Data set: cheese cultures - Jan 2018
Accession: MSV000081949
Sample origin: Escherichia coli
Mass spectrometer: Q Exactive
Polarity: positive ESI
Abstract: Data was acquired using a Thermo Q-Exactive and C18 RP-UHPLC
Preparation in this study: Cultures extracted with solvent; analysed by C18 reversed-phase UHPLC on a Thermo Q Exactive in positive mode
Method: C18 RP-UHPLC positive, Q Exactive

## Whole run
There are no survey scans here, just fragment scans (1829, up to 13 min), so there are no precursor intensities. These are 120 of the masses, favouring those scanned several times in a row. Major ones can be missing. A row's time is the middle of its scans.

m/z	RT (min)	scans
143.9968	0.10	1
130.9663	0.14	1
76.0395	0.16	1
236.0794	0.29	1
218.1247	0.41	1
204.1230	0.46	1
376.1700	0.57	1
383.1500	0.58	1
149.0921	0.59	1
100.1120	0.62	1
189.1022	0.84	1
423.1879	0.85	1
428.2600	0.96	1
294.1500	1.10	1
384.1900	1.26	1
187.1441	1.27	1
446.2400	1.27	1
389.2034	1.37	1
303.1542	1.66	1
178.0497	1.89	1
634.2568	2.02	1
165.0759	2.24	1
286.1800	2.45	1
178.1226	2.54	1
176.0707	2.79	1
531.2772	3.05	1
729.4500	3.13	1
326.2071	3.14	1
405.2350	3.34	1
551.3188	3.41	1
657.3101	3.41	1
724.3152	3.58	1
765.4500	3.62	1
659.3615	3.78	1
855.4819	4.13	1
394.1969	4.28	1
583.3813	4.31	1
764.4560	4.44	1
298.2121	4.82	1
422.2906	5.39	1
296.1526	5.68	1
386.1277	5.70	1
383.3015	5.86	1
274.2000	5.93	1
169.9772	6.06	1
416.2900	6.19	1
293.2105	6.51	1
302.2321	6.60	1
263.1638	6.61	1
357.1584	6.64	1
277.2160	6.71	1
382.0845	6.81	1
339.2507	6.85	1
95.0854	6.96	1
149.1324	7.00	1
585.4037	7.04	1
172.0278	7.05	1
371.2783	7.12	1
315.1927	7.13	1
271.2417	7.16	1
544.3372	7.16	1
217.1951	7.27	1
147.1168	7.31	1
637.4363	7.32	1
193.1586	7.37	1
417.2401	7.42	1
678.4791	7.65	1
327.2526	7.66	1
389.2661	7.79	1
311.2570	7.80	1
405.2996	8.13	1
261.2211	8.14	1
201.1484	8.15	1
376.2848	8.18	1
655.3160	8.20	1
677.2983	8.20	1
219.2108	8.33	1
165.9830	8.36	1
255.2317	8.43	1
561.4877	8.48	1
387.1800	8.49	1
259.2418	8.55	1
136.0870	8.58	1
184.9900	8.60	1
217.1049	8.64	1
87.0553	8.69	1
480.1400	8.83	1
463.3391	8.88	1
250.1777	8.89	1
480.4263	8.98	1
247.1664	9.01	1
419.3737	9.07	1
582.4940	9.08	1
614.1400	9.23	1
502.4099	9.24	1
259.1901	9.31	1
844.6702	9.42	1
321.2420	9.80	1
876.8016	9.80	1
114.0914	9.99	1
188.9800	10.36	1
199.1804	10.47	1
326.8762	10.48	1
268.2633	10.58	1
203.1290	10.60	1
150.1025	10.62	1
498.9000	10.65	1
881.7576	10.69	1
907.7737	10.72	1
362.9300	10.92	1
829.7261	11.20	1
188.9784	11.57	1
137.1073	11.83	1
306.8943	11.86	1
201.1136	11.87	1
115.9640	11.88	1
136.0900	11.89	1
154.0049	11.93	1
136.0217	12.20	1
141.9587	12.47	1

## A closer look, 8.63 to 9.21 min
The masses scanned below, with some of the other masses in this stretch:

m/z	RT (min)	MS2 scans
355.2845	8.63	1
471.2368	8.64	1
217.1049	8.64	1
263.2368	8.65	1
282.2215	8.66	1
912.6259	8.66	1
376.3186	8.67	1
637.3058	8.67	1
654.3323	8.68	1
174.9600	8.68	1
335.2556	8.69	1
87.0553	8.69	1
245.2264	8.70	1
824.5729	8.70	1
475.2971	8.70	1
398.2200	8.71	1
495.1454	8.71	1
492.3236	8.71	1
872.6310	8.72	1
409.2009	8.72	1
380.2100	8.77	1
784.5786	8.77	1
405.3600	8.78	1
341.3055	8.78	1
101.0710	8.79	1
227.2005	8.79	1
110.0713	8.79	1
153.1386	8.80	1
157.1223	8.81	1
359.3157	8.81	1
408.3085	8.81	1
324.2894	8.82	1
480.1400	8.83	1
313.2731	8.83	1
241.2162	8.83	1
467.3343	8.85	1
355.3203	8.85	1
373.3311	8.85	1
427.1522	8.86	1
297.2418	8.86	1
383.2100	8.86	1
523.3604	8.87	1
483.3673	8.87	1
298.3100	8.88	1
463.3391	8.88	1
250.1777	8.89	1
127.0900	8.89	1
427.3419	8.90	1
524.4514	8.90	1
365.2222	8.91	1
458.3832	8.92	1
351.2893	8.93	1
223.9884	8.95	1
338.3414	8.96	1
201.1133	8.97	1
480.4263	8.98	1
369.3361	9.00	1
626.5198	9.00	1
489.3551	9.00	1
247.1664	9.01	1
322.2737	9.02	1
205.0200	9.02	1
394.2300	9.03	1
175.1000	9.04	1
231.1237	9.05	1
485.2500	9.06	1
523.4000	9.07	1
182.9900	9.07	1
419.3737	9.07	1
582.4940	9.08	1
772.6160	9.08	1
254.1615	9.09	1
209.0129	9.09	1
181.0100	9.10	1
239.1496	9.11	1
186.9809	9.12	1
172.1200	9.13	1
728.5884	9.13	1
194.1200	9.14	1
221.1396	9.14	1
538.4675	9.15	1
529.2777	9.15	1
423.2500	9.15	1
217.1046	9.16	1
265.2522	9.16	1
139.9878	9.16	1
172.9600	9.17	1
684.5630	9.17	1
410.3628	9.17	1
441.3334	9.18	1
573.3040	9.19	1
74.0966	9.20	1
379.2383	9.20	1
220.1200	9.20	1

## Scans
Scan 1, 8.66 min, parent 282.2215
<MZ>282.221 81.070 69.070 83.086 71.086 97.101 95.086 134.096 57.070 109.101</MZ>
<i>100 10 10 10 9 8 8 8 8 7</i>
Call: Ion formula probably C20H28N+. Confidence 0.81.
Peak formulas, by exact mass: m/z 282.221 precursor | m/z 134.096 C9H12N+ | m/z 109.101 C8H13+ | m/z 97.101 C7H13+ | m/z 95.086 C7H11+ | m/z 83.086 C6H11+ | m/z 81.070 C6H9+ | m/z 71.086 C5H11+ | m/z 69.070 C5H9+ | m/z 57.070 C4H9+

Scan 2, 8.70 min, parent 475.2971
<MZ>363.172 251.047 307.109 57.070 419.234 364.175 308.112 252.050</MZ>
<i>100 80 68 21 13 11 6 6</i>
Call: Likely formula C28H43O4P ([M+H]+, ion C28H44O4P+). Confidence 0.90. Likely class: Organic phosphoric acids and derivatives.
Peak formulas, by exact mass: m/z 419.234 C24H36O4P+ loss of C4H8 | m/z 363.172 C20H28O4P+ | m/z 307.109 C16H20O4P+ | m/z 251.047 C12H12O4P+ | m/z 57.070 C4H9+

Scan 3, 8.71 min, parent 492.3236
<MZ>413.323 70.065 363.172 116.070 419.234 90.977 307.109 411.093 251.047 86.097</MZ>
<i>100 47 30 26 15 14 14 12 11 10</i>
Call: Comes out with scan 2, and together they fit one molecule, C28H43O4P, as [M+H]+ there and [M+NH4]+ here. That would make the ion C28H47NO4P+.

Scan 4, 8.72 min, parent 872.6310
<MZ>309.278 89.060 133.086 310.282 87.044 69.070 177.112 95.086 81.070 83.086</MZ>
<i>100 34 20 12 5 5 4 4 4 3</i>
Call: Likely formula C44H86O15 ([M+NH4]+, ion C44H90NO15+). Confidence 0.92.
Possible structures for C44H86O15 [M+NH4]+ (probability): CCCCCCCCC=CCCCCCCCC(=O)OCCOCCOCCOCCOCCOCCOCCOCCOCCOCCOCCOCCOCCO (in silico), p=20% | not listed, p=80%
Peak formulas, by exact mass: m/z 309.278 C20H37O2+ | m/z 177.112 C8H17O4+ | m/z 133.086 C6H13O3+ | m/z 89.060 C4H9O2+ | m/z 87.044 C4H7O2+ | m/z 69.070 C5H9+

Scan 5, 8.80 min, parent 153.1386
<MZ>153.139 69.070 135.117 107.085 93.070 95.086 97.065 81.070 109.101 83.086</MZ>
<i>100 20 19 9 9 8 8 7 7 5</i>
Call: Ion formula probably C9H17N2+. Confidence 0.64.
Peak formulas, by exact mass: m/z 153.139 precursor | m/z 109.101 C8H13+ loss of CH4N2 | m/z 107.085 C8H11+ loss of CH6N2 | m/z 95.086 C7H11+ loss of C2H6N2 | m/z 93.070 C7H9+ loss of C2H8N2 | m/z 83.086 C6H11+ loss of C3H6N2 | m/z 81.070 C6H9+ loss of C3H8N2 | m/z 69.070 C5H9+ loss of C4H8N2

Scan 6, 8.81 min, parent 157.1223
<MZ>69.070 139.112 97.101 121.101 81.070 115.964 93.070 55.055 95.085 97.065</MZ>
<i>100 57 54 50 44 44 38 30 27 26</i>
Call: Level 2: 4S-Hydroxy-2E-nonenal | C9H16O2 | [M+H]+ | O=CC=CC(O)CCCCC Could also be Allyl hexanoate (C=CCOC(=O)CCCCC).
Peak formulas, by exact mass: m/z 139.112 C9H15O+ loss of H2O | m/z 121.101 C9H13+ loss of 2 H2O | m/z 97.101 C7H13+ loss of C2H4O2 | m/z 97.065 C6H9O+ loss of C3H8O | m/z 95.085 C7H11+ loss of C2H6O2 | m/z 93.070 C7H9+ | m/z 81.070 C6H9+ loss of C3H8O2 | m/z 69.070 C5H9+ loss of C4H8O2 | m/z 55.055 C4H7+

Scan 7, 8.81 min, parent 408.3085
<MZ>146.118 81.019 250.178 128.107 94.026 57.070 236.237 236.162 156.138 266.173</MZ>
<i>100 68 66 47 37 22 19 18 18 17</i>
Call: Fragments with one fitting formula: 156.138 C9H18NO+, 146.118 C7H16NO2+, 128.107 C7H14NO+, 57.070 C4H9+. No confident formula. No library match.

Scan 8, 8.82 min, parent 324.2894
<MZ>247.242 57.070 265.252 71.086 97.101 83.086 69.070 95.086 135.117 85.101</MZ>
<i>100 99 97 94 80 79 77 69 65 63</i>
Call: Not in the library, but it fragments like FA 18:1 amide offset by +42.0106 = +C2H2O. (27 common, 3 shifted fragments) Ion C20H38NO2+, neutral C20H37NO2. Likely change: an acetyl group added. Treat the relationship as a lead only.
Peak formulas, by exact mass: m/z 265.252 C18H33O+ loss of C2H5NO | m/z 247.242 C18H31+ loss of C2H7NO2 | m/z 135.117 C10H15+ | m/z 97.101 C7H13+ | m/z 95.086 C7H11+ | m/z 85.101 C6H13+ | m/z 83.086 C6H11+ | m/z 71.086 C5H11+ | m/z 69.070 C5H9+ | m/z 57.070 C4H9+

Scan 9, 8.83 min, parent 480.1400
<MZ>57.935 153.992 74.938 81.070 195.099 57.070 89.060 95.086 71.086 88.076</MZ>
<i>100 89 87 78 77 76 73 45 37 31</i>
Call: Fragments with one fitting formula: 95.086 C7H11+, 89.060 C4H9O2+, 88.076 C4H10NO+, 81.070 C6H9+, 71.086 C5H11+, 57.070 C4H9+. No confident formula. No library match.

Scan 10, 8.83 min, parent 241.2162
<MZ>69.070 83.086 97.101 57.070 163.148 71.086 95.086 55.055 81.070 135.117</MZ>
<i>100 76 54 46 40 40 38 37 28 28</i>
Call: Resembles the [M+H-H2O]+ spectrum of 16-hydroxypalmitic acid (O=C(O)CCCCCCCCCCCCCCCO, m/z 255.2319); the precursor differs by -CH2. 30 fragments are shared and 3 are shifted. Ion formula C15H29O2+. The formula is firmer than the structure.
Peak formulas, by exact mass: m/z 163.148 C12H19+ | m/z 97.101 C7H13+ | m/z 95.086 C7H11+ | m/z 83.086 C6H11+ | m/z 81.070 C6H9+ | m/z 71.086 C5H11+ | m/z 69.070 C5H9+ | m/z 57.070 C4H9+ | m/z 55.055 C4H7+

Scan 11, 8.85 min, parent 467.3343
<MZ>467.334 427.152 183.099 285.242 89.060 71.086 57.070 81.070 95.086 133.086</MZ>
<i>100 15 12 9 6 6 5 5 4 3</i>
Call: Fragments with one fitting formula: 133.086 C6H13O3+, 95.086 C7H11+, 89.060 C4H9O2+, 81.070 C6H9+, 71.086 C5H11+, 57.070 C4H9+. No confident formula. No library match.

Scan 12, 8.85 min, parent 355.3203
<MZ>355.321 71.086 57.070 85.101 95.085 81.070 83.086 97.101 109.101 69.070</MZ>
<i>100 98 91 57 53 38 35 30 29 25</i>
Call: Composition C22H43O3+; not identified further. Confidence 1.00.
Peak formulas, by exact mass: m/z 355.321 precursor | m/z 109.101 C8H13+ | m/z 97.101 C7H13+ | m/z 95.085 C7H11+ | m/z 85.101 C6H13+ | m/z 83.086 C6H11+ | m/z 81.070 C6H9+ | m/z 71.086 C5H11+ | m/z 69.070 C5H9+ | m/z 57.070 C4H9+

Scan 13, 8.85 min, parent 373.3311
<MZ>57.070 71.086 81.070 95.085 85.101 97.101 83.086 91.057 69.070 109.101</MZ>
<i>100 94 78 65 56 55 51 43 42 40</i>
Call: Probably MG 19:0, C22H44O4, as [M+H]+. Confidence 0.80.
Peak formulas, by exact mass: m/z 109.101 C8H13+ | m/z 97.101 C7H13+ | m/z 95.085 C7H11+ | m/z 85.101 C6H13+ | m/z 83.086 C6H11+ | m/z 81.070 C6H9+ | m/z 71.086 C5H11+ | m/z 69.070 C5H9+ | m/z 57.070 C4H9+

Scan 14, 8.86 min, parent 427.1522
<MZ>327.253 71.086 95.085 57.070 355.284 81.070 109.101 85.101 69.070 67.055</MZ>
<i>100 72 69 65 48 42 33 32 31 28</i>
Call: Fragments with one fitting formula: 109.101 C8H13+, 95.085 C7H11+, 85.101 C6H13+, 81.070 C6H9+, 71.086 C5H11+, 69.070 C5H9+, 67.055 C5H7+, 57.070 C4H9+. No confident formula. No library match.

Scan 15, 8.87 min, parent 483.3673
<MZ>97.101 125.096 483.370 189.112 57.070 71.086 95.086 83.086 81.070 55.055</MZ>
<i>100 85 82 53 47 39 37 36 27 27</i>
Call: Tentative formulas, best first: C28H51O6+ 0.88. If right, neutral C28H50O6, [M+H]+. Assuming C28H51O6+: peaks explained: 189.112 C9H17O4+, 125.096 C8H13O+, 97.101 C7H13+, 95.086 C7H11+, 83.086 C6H11+, 81.070 C6H9+, 71.086 C5H11+, 57.070 C4H9+, 55.055 C4H7+. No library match.

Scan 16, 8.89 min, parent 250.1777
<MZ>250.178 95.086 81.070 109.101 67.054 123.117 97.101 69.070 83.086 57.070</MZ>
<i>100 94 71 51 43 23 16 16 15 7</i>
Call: Composition C13H25NNaO2+; not identified further. Another ion of the same compound would help confirm this. Confidence 0.97.
Peak formulas, by exact mass: m/z 250.178 precursor | m/z 123.117 C9H15+ | m/z 109.101 C8H13+ | m/z 97.101 C7H13+ | m/z 95.086 C7H11+ | m/z 83.086 C6H11+ | m/z 81.070 C6H9+ | m/z 69.070 C5H9+ | m/z 67.054 C5H7+ | m/z 57.070 C4H9+

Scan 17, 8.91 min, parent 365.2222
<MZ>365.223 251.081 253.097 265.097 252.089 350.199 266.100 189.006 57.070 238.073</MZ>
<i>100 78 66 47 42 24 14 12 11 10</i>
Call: Likely formula C23H28N2O2 ([M+H]+, ion C23H29N2O2+). Confidence 0.97. Likely class: Anthracenes.
Possible structures for C23H28N2O2 [M+H]+ (probability): 1-(methylamino)-4-(octylamino)anthracene-9,10-dione, CCCCCCCCNc1ccc(NC)c2c1C(=O)c1ccccc1C2=O, p=47% | 1-(2-ethylhexylamino)-4-(methylamino)anthracene-9,10-dione, CCCCC(CC)CNc1ccc(NC)c2c1C(=O)c1ccccc1C2=O, p=18% | not listed, p=35%
Peak formulas, by exact mass: m/z 365.223 precursor | m/z 350.199 C22H26N2O2+• | m/z 265.097 C16H13N2O2+ | m/z 253.097 C15H13N2O2+ | m/z 252.089 C15H12N2O2+• | m/z 251.081 C15H11N2O2+ | m/z 238.073 C14H10N2O2+• | m/z 57.070 C4H9+

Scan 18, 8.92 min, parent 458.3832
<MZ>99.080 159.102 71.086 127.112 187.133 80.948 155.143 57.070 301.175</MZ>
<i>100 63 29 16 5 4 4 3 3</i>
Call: Precursor ion composition C26H52NO5+; no structure assigned.
Peak formulas, by exact mass: m/z 187.133 C10H19O3+ | m/z 159.102 C8H15O3+ | m/z 127.112 C8H15O+ | m/z 99.080 C6H11O+ | m/z 71.086 C5H11+

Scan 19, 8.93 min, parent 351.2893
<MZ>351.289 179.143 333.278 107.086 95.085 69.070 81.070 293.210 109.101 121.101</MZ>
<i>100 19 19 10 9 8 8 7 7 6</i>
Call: Tentatively 3,4-Dimethyl-5-pentyl-2-furanundecanoic acid, CCCCCc1oc(CCCCCCCCCCC(=O)O)c(C)c1C or a related isomer (C22H38O3, [M+H]+). Confidence 0.63.
Peak formulas, by exact mass: m/z 351.289 precursor | m/z 333.278 C22H37O2+ loss of H2O | m/z 293.210 C18H29O3+ loss of C4H10 | m/z 179.143 C12H19O+ | m/z 121.101 C9H13+ | m/z 109.101 C8H13+ | m/z 107.086 C8H11+ | m/z 95.085 C7H11+ | m/z 81.070 C6H9+ | m/z 69.070 C5H9+

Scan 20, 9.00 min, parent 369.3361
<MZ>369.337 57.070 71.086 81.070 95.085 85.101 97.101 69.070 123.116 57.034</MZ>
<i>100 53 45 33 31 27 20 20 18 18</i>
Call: Composition C23H45O3+; not identified further. Confidence 1.00.
Peak formulas, by exact mass: m/z 369.337 precursor | m/z 123.116 C9H15+ | m/z 97.101 C7H13+ | m/z 95.085 C7H11+ | m/z 85.101 C6H13+ | m/z 81.070 C6H9+ | m/z 71.086 C5H11+ | m/z 69.070 C5H9+ | m/z 57.070 C4H9+ | m/z 57.034 C3H5O+

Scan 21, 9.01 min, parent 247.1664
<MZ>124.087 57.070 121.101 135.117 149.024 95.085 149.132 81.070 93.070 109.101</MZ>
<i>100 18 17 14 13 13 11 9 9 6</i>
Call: Composition C12H19N6+; not identified further. Confidence 0.98.
Peak formulas, by exact mass: m/z 124.087 C6H10N3+ | m/z 109.101 C8H13+ | m/z 95.085 C7H11+ | m/z 93.070 C7H9+ | m/z 81.070 C6H9+ | m/z 57.070 C4H9+

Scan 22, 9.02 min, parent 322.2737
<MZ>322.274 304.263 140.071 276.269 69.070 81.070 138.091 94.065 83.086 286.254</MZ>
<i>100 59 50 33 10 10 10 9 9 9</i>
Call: Composition C20H36NO2+; not identified further. Confidence 0.97.
Peak formulas, by exact mass: m/z 322.274 precursor | m/z 304.263 C20H34NO+ loss of H2O | m/z 276.269 C19H34N+ loss of CH2O2 | m/z 140.071 C7H10NO2+ | m/z 138.091 C8H12NO+ | m/z 94.065 C6H8N+ | m/z 83.086 C6H11+ | m/z 81.070 C6H9+ | m/z 69.070 C5H9+

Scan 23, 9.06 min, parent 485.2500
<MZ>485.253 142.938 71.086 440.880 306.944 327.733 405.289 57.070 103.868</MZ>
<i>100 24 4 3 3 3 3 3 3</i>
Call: Fragments with one fitting formula: 71.086 C5H11+, 57.070 C4H9+. Tentative formulas, best first: C23H42KO8+ 0.10. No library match.

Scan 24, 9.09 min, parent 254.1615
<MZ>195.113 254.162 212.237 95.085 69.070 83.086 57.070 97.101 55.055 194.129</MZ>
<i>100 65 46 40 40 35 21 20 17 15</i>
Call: Fragments with one fitting formula: 97.101 C7H13+, 95.085 C7H11+, 83.086 C6H11+, 69.070 C5H9+, 57.070 C4H9+, 55.055 C4H7+. No confident formula. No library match.

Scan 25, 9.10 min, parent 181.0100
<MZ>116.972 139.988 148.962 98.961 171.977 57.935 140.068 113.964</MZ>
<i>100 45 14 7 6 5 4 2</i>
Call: Likely inorganic or metal-containing ion. Confidence 0.80.

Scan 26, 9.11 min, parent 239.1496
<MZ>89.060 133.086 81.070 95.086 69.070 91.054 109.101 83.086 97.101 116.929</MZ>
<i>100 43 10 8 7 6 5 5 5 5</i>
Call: [M+H]+ of C10H22O6; best candidate, uncertain: pentaethylene glycol, OCCOCCOCCOCCOCCO. Confidence 0.66. Likely class: Organooxygen compounds.
Possible structures for C10H22O6 [M+H]+ (probability): pentaethylene glycol, OCCOCCOCCOCCOCCO, p=66% | not listed, p=34%
Peak formulas, by exact mass: m/z 133.086 C6H13O3+ | m/z 109.101 C8H13+ | m/z 97.101 C7H13+ | m/z 95.086 C7H11+ | m/z 91.054 C7H7+ | m/z 89.060 C4H9O2+ | m/z 83.086 C6H11+ | m/z 81.070 C6H9+ | m/z 69.070 C5H9+

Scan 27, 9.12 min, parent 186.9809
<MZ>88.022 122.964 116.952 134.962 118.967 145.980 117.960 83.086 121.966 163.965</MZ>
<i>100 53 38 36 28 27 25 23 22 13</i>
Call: Likely inorganic or metal-containing ion. Confidence 0.80.

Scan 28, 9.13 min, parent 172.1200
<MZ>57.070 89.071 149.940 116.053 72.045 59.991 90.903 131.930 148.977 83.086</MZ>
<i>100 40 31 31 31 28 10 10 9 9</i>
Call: Fragments with one fitting formula: 89.071 C3H9N2O+. No confident formula. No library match.

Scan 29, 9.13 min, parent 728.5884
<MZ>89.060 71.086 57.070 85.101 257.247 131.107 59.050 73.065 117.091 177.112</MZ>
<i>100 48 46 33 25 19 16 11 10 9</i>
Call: Tentatively CCCCCCCCCCCCCCCCCCOCCOCCOCCOCCOCCOCCOCCOCCOCCOCCO or a related isomer (C38H78O11, [M+NH4]+). Confidence 0.67.
Peak formulas, by exact mass: m/z 257.247 C16H33O2+ | m/z 131.107 C7H15O2+ | m/z 117.091 C6H13O2+ | m/z 85.101 C6H13+ | m/z 73.065 C4H9O+ | m/z 71.086 C5H11+ | m/z 59.050 C3H7O+ | m/z 57.070 C4H9+

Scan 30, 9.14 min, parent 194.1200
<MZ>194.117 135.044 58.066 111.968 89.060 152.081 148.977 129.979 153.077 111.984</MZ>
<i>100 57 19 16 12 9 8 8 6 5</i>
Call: Likely formula C11H15NO2 ([M+H]+, ion C11H16NO2+). Confidence 0.82.
Peak formulas, by exact mass: m/z 194.117 precursor | m/z 135.044 C8H7O2+ loss of C3H9N | m/z 58.066 C3H8N+

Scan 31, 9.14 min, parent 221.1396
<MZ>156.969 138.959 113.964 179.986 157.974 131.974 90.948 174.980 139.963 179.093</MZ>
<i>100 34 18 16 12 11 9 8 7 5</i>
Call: Likely inorganic or metal-containing ion. Confidence 0.80.

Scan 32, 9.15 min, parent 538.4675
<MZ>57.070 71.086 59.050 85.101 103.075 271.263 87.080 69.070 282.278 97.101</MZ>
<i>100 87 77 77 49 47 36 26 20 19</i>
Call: Tentatively CCCCCCCCCCCCCOCC(C)OCC(C)OCC(C)OCC(C)OCCOCCO or a related isomer (C29H60O7, [M+NH4]+). Confidence 0.51.
Peak formulas, by exact mass: m/z 282.278 C18H36NO+ | m/z 271.263 C17H35O2+ | m/z 103.075 C5H11O2+ | m/z 97.101 C7H13+ | m/z 87.080 C5H11O+ | m/z 85.101 C6H13+ | m/z 71.086 C5H11+ | m/z 69.070 C5H9+ | m/z 59.050 C3H7O+ | m/z 57.070 C4H9+

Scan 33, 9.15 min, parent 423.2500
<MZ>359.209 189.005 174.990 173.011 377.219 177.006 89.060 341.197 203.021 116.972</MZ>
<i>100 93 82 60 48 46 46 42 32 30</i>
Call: Fragments with one fitting formula: 89.060 C4H9O2+. No confident formula. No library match.

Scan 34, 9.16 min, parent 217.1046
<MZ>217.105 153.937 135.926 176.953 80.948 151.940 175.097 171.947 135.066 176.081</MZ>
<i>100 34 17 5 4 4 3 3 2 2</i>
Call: Likely inorganic or metal-containing ion. A better scan would help confirm this. Confidence 0.78.

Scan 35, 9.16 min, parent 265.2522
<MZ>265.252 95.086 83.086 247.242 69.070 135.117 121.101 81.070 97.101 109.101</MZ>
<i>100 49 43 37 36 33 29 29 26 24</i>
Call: Lipid FA 18:1 (C18H34O2, [M+H-H2O]+), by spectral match. The chain is known only by its carbons and double bonds.
Peak formulas, by exact mass: m/z 265.252 precursor | m/z 247.242 C18H31+ loss of H2O | m/z 135.117 C10H15+ | m/z 121.101 C9H13+ | m/z 109.101 C8H13+ | m/z 97.101 C7H13+ | m/z 95.086 C7H11+ | m/z 83.086 C6H11+ | m/z 81.070 C6H9+ | m/z 69.070 C5H9+

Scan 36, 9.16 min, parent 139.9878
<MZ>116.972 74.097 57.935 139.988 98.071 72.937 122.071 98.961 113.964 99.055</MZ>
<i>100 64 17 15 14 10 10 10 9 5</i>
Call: Likely inorganic or metal-containing ion. A better scan would help confirm this. Confidence 0.78.

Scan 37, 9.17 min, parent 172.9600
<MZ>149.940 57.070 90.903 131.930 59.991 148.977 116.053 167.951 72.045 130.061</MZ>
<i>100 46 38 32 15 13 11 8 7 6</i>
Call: Likely inorganic or metal-containing ion. A better scan would help confirm this. Confidence 0.78.

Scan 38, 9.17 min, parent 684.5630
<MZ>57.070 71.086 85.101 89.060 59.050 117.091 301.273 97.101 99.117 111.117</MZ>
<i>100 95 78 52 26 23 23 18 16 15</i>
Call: Likely formula C36H74O10 ([M+NH4]+, ion C36H78NO10+). Confidence 0.96. Likely class: Organooxygen compounds.
Possible structures for C36H74O10 [M+NH4]+ (probability): CCCCCCCCCCCCOCC(C)OCC(C)OCC(C)OCC(C)OCC(C)OCC(C)OCCOCCOCCO, p=23% | CCCCCCCCCCCCCCCCCCOCCOCCOCCOCCOCCOCCOCCOCCOCCO, p=6% | CCCCCCCCCCCCCCOCC(C)OCC(C)OCC(C)OCC(C)OCCOCCOCCOCCOCCO, p=4% | not listed, p=67%
Peak formulas, by exact mass: m/z 301.273 C18H37O3+ | m/z 117.091 C6H13O2+ | m/z 111.117 C8H15+ | m/z 99.117 C7H15+ | m/z 97.101 C7H13+ | m/z 85.101 C6H13+ | m/z 71.086 C5H11+ | m/z 59.050 C3H7O+ | m/z 57.070 C4H9+

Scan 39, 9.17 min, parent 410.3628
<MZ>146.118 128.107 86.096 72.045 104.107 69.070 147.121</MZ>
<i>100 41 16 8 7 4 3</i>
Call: Likely formula C25H47NO3 ([M+H]+, ion C25H48NO3+). Confidence 0.89. Likely class: Fatty Acyls.
Peak formulas, by exact mass: m/z 146.118 C7H16NO2+ | m/z 128.107 C7H14NO+ | m/z 104.107 C5H14NO+ | m/z 86.096 C5H12N+ | m/z 72.045 C3H6NO+ | m/z 69.070 C5H9+

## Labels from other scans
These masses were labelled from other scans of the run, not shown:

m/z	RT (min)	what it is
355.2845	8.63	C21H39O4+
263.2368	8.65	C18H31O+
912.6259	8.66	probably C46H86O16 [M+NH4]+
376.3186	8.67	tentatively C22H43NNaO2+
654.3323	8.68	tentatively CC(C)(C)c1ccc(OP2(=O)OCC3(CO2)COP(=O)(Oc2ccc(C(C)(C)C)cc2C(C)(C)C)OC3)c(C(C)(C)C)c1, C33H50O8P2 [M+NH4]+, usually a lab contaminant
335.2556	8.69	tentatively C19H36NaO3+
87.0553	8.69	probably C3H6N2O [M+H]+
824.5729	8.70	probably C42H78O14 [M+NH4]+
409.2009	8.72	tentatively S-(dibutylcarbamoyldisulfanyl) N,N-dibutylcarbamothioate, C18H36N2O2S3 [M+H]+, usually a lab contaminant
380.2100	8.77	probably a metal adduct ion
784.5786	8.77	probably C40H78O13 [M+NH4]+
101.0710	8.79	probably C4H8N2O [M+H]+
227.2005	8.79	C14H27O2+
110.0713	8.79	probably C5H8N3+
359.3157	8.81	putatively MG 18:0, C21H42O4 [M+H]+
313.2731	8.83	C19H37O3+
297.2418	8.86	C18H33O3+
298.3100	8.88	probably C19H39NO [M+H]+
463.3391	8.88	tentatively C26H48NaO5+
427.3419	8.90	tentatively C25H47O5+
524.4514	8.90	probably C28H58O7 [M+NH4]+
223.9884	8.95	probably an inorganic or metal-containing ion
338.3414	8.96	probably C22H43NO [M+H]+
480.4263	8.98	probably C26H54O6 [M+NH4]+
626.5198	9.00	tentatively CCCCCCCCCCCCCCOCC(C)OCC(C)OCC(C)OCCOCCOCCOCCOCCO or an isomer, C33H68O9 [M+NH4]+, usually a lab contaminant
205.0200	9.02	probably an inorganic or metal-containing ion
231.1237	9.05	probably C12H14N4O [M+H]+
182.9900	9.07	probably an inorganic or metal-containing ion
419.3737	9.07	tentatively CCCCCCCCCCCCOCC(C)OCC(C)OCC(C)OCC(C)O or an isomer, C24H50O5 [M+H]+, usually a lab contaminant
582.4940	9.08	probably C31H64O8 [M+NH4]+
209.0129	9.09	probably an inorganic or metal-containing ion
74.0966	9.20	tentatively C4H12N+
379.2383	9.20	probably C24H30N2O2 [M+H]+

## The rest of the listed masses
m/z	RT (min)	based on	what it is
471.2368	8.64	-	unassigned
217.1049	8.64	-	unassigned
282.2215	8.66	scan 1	tentatively C20H28N+
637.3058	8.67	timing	probably [M+H]+ of the molecule that gives 654.3323 (C33H50O8P2), usually a lab contaminant
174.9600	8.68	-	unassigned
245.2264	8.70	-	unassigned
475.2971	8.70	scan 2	probably C28H43O4P [M+H]+
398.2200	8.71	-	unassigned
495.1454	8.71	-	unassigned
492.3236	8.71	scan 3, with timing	probably [M+NH4]+ of the molecule that gives 475.2971 (C28H43O4P)
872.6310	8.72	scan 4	probably C44H86O15 [M+NH4]+
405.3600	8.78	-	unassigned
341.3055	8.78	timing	probably [M+H-H2O]+ of the molecule that gives 359.3157 (putatively MG 18:0)
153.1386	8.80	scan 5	tentatively C9H17N2+
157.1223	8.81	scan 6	putatively 4S-Hydroxy-2E-nonenal or an isomer, C9H16O2 [M+H]+
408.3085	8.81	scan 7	unassigned
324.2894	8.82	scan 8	C20H38NO2+
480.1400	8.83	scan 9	unassigned
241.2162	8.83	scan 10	C15H29O2+
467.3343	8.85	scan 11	unassigned
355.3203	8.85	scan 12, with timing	probably [M+H-H2O]+ of the molecule that gives 373.3311 (likely MG 19:0)
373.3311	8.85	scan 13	likely MG 19:0, C22H44O4 [M+H]+
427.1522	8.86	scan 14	unassigned
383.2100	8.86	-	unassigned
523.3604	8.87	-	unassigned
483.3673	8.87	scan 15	unassigned
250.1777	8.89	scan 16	probably C13H25NNaO2+
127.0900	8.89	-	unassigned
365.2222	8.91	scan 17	probably C23H28N2O2 [M+H]+
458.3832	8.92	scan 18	C26H52NO5+
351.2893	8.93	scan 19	tentatively 3,4-Dimethyl-5-pentyl-2-furanundecanoic acid or an isomer, C22H38O3 [M+H]+
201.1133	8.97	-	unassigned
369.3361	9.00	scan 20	C23H45O3+
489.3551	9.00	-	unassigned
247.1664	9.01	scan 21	C12H19N6+
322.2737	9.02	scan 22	C20H36NO2+
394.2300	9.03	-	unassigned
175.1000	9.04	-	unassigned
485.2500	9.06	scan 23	unassigned
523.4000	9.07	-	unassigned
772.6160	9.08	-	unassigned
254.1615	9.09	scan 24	unassigned
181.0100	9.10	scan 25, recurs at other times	probably an inorganic or metal-containing ion (perhaps background, or a peak's tail)
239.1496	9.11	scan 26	tentatively pentaethylene glycol, C10H22O6 [M+H]+, usually a lab contaminant
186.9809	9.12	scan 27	probably an inorganic or metal-containing ion
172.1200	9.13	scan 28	unassigned
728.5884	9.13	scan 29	tentatively CCCCCCCCCCCCCCCCCCOCCOCCOCCOCCOCCOCCOCCOCCOCCOCCO or an isomer, C38H78O11 [M+NH4]+, usually a lab contaminant
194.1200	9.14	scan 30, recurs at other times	probably C11H15NO2 [M+H]+ (perhaps background, or a peak's tail)
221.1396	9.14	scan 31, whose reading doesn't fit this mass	unassigned
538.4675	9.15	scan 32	tentatively CCCCCCCCCCCCCOCC(C)OCC(C)OCC(C)OCC(C)OCCOCCO or an isomer, C29H60O7 [M+NH4]+, usually a lab contaminant
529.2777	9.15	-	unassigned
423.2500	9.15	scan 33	unassigned
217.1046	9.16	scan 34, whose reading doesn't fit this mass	unassigned
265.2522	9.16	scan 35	putatively FA 18:1, C18H34O2 [M+H-H2O]+
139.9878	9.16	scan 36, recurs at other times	probably an inorganic or metal-containing ion (perhaps background, or a peak's tail)
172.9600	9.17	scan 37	probably an inorganic or metal-containing ion
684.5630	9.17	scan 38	probably C36H74O10 [M+NH4]+
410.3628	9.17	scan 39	probably C25H47NO3 [M+H]+
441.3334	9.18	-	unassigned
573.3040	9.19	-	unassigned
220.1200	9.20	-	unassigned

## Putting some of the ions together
- At 8.68 min, 2 masses probably come from one molecule, tentatively CC(C)(C)c1ccc(OP2(=O)OCC3(CO2)COP(=O)(Oc2ccc(C(C)(C)C)cc2C(C)(C)C)OC3)c(C(C)(C)C)c1 (C33H50O8P2), usually a lab contaminant: 654.3323 [M+NH4]+ and 637.3058 [M+H]+.
- At 8.70 min, 2 masses probably come from one molecule, C28H43O4P: 475.2971 [M+H]+ and 492.3236 [M+NH4]+.
- At 8.81 min, 2 masses probably come from one molecule, putatively MG 18:0 (C21H42O4): 359.3157 [M+H]+ and 341.3055 [M+H-H2O]+.
- At 8.85 min, 2 masses probably come from one molecule, likely MG 19:0 (C22H44O4): 373.3311 [M+H]+ and 355.3203 [M+H-H2O]+.